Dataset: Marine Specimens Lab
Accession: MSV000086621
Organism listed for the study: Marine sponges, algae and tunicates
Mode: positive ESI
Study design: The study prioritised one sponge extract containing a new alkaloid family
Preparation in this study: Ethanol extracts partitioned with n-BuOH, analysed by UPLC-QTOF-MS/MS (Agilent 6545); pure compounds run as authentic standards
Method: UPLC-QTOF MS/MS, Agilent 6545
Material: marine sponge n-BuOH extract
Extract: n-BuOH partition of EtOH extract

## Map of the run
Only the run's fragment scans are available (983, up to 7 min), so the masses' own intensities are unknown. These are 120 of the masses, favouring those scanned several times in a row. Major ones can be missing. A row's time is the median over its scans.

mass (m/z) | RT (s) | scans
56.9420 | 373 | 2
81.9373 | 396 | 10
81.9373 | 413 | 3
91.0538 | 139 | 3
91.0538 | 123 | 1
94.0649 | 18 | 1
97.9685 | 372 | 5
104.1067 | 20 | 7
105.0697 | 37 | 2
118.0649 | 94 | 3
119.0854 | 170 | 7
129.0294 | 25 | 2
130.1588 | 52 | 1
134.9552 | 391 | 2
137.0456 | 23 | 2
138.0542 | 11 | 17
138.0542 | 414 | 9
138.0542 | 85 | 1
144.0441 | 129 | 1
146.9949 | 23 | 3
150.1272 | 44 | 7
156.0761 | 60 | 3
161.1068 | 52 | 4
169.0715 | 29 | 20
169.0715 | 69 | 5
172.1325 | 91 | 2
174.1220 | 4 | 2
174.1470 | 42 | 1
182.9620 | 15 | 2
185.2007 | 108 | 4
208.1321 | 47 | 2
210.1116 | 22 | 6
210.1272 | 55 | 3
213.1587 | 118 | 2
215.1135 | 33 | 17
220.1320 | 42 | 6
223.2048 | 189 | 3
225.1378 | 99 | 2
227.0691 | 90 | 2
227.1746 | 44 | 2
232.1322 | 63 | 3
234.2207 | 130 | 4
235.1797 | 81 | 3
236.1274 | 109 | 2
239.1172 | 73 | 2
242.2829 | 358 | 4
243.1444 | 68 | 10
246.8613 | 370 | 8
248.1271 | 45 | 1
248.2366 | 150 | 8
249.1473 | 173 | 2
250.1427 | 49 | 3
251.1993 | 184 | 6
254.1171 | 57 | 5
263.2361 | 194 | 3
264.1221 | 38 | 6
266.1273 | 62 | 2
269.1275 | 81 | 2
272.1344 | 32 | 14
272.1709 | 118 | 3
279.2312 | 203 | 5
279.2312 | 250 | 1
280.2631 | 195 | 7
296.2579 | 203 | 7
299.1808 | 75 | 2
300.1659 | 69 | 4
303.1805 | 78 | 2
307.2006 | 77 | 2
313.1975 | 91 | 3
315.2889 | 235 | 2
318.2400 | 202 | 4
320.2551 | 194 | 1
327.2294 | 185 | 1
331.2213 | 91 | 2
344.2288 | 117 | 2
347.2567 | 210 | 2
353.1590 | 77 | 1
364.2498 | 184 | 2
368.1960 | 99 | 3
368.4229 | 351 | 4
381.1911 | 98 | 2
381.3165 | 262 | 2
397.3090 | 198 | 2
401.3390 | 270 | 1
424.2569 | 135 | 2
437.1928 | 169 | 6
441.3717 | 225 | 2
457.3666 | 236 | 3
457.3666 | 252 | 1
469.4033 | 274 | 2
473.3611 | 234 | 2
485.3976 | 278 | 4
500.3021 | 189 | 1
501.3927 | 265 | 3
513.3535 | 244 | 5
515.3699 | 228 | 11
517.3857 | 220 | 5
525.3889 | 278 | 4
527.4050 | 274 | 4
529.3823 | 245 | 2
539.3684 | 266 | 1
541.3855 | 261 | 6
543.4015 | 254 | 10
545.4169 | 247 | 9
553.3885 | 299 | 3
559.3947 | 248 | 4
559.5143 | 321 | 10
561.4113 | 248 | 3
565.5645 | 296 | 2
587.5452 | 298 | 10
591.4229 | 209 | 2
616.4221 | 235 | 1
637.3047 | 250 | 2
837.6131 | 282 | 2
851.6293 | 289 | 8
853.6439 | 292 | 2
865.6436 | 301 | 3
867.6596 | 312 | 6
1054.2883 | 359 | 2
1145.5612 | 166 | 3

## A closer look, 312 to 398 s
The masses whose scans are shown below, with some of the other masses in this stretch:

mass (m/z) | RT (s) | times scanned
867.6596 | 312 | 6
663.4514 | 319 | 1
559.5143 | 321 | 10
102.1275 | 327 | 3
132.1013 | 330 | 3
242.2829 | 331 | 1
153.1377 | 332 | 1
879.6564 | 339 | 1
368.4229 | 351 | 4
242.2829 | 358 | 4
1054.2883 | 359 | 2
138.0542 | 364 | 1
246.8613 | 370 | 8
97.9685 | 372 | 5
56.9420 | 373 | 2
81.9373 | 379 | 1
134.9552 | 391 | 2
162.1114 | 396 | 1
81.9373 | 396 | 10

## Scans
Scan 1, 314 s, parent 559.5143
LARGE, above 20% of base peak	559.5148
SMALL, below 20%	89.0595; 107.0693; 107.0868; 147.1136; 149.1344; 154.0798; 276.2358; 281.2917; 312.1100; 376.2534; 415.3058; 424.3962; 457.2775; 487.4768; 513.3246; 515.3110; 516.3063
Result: Composition C34H68N2NaO2+; not identified further. This ion alone may not settle the call.

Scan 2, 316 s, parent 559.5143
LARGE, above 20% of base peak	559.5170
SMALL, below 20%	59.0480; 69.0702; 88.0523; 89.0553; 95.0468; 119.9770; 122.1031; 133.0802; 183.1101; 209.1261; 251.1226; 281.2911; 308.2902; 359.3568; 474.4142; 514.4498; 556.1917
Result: Composition C34H68N2NaO2+; not identified further. This ion alone may not settle the call.

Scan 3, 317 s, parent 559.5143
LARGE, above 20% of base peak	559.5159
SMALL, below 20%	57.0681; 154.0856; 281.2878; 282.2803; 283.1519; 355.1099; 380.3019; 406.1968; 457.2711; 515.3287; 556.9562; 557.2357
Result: Composition C34H68N2NaO2+; not identified further. This ion alone may not settle the call.

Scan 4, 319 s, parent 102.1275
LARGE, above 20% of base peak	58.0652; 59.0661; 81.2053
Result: C6H16N+; most likely C6H15N as [M+H]+. No structure assigned. Likely class: Organonitrogen compounds. This scan alone may not settle the call.
Fragment ions:
m/z 58.0652 C3H8N+ (loss of C3H8)
Candidates for C6H15N [M+H]+, with the chance of each:
0.35 Triethylamine, CCN(CC)CC
0.09 hexylamine, CCCCCCN
0.06 methanidyl(3-methylbutyl)azanium, [CH2-][NH2+]CCC(C)C
0.50 none of these

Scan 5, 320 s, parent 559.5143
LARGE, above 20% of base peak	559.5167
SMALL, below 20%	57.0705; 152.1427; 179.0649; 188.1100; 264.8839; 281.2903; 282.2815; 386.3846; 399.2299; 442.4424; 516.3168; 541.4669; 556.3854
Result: Best ion formula, uncertain: C34H68N2NaO2+. This ion alone may not settle the call.

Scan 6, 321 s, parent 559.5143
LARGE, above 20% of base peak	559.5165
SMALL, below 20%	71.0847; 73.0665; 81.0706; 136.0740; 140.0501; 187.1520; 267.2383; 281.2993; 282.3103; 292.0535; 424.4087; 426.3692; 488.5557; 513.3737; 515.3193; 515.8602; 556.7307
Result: Composition C34H68N2NaO2+; not identified further. This ion alone may not settle the call.

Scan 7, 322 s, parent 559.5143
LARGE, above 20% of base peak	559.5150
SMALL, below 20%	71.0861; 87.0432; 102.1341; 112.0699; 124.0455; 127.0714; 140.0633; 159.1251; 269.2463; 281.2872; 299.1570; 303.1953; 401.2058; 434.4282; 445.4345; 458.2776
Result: [M+Na]+ of C34H68N2O2; a weak lead is N-[2-(hexadecanoylamino)ethyl]hexadecanamide, CCCCCCCCCCCCCCCC(=O)NCCNC(=O)CCCCCCCCCCCCCCC or something close to it. Likely class: Fatty Acyls. This ion alone may not settle the call.
Fragment ions:
m/z 71.0861 C5H11+
m/z 87.0432 C4H7O2+
m/z 127.0714 C5H12NaO2+
m/z 269.2463 C17H33O2+
m/z 445.4345 C29H58NaO+
m/z 559.5150 C34H68N2NaO2+ precursor

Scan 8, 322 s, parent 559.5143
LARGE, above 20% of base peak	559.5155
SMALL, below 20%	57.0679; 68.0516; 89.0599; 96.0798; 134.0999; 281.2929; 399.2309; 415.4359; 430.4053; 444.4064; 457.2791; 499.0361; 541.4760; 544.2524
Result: Composition C34H68N2NaO2+; not identified further. This ion alone may not settle the call.

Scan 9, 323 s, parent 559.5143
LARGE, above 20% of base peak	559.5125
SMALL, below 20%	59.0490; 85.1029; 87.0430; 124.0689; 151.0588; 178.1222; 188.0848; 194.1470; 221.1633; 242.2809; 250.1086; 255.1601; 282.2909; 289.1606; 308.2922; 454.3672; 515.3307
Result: Best ion formula, uncertain: C34H68N2NaO2+. This ion alone may not settle the call.

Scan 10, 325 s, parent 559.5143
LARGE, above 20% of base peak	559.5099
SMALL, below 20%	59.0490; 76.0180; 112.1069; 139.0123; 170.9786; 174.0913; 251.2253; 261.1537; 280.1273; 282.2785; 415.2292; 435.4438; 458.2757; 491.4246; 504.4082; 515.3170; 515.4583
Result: By mass alone: 139.0123 C5H3N2O3+, 59.0490 C3H7O+.

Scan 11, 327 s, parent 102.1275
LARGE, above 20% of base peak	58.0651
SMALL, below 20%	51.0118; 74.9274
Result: C6H16N+; most likely C6H15N as [M+H]+. No structure assigned. Likely class: Organonitrogen compounds.
Fragment ions:
m/z 58.0651 C3H8N+ (loss of C3H8)
Candidates for C6H15N [M+H]+, with the chance of each:
0.38 Triethylamine, CCN(CC)CC
0.09 Dipropylamine, CCCNCCC
0.08 1,3-Dimethylbutylamine, CC(C)CC(C)N
0.07 N,N-dimethylbutylamine, CCCCN(C)C
0.38 none of these

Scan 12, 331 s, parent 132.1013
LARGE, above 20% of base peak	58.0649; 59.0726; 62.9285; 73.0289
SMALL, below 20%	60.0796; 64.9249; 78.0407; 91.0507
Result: Likely Beta-alanine betaine, C[N+](C)(C)CCC(=O)[O-] or a close isomer (C6H13NO2, [M+H]+). Likely class: Organonitrogen compounds.
Fragment ions:
m/z 58.0649 C3H8N+ dimethyliminium
m/z 60.0796 C3H10N+ protonated trimethylamine
m/z 73.0289 C3H5O2+ (loss of C3H9N)

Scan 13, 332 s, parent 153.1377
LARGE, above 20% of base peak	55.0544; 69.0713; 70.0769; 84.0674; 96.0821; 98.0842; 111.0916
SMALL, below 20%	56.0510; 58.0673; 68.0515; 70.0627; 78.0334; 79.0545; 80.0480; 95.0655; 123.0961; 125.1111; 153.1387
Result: C9H16N2, [M+H]+: 1,8-Diazabicyclo[5.4.0]undec-7-ene or an isomer (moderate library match). N12CCCCCC1=NCCC2. Compound class: Azepanes.
Fragment ions:
m/z 55.0544 C4H7+ (loss of C5H10N2)
m/z 69.0713 C5H9+ (loss of C4H8N2)
m/z 79.0545 C6H7+ (loss of C3H10N2)
m/z 80.0480 C5H6N+ (loss of C4H11N)
m/z 96.0821 C6H10N+ (loss of C3H7N)
m/z 111.0916 C6H11N2+ (loss of C3H6)
m/z 153.1387 C9H17N2+ precursor

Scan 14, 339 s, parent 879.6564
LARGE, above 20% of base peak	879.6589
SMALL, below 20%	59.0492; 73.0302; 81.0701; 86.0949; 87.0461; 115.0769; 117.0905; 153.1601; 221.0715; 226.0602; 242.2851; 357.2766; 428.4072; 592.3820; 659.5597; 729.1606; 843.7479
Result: By mass alone: 86.0949 C5H12N+, 81.0701 C6H9+, 59.0492 C3H7O+. Possible markers: 86.0949 (leucine or isoleucine immonium).

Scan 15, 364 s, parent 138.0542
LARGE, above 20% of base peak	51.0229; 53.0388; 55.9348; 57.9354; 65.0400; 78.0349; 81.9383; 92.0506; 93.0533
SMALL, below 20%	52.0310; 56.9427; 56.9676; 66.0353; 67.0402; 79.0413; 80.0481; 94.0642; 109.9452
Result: Composition C7H8NO2+; not identified further. Likely class: Pyridines and derivatives.
Fragment ions:
m/z 51.0229 C4H3+ (loss of C3H5NO2)
m/z 53.0388 C4H5+ (loss of C3H3NO2)
m/z 65.0400 C5H5+ (loss of C2H3NO2)
m/z 78.0349 C5H4N+ (loss of C2H4O2)
m/z 80.0481 C5H6N+ (loss of C2H2O2)
m/z 92.0506 C6H6N+ (loss of CH2O2)
m/z 94.0642 C6H8N+ (loss of CO2)

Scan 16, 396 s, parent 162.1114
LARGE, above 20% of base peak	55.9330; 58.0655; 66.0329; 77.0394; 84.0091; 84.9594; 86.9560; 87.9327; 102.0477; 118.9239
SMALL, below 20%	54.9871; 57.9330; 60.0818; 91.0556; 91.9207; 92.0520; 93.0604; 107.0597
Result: Best ion formula, uncertain: C7H16NO3+. Some main peaks are unassigned, so the spectrum may be mixed.

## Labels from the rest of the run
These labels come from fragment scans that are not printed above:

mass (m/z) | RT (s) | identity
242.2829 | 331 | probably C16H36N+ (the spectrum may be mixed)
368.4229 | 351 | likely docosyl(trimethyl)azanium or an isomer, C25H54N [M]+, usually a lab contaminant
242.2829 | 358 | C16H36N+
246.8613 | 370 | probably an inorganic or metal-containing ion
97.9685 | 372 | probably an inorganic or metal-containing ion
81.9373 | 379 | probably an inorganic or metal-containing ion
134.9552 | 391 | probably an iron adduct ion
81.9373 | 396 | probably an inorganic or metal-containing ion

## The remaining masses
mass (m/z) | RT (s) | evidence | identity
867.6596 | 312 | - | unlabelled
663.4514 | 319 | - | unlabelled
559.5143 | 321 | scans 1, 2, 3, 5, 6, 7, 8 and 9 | tentatively N-[2-(hexadecanoylamino)ethyl]hexadecanamide or an isomer, C34H68N2O2 [M+Na]+, usually a lab contaminant
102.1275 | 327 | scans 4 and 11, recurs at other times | probably C6H15N [M+H]+ (perhaps background, or a peak's tail)
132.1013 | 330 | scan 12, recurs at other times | likely Beta-alanine betaine or an isomer, C6H13NO2 [M+H]+ (perhaps background, or a peak's tail)
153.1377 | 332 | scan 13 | tentatively 1,8-Diazabicyclo[5.4.0]undec-7-ene or an isomer, C9H16N2 [M+H]+, usually a lab contaminant
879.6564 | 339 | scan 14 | unlabelled
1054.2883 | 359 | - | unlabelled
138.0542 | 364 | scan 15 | C7H8NO2+
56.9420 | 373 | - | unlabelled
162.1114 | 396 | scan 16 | tentatively C7H16NO3+ (the spectrum may be mixed)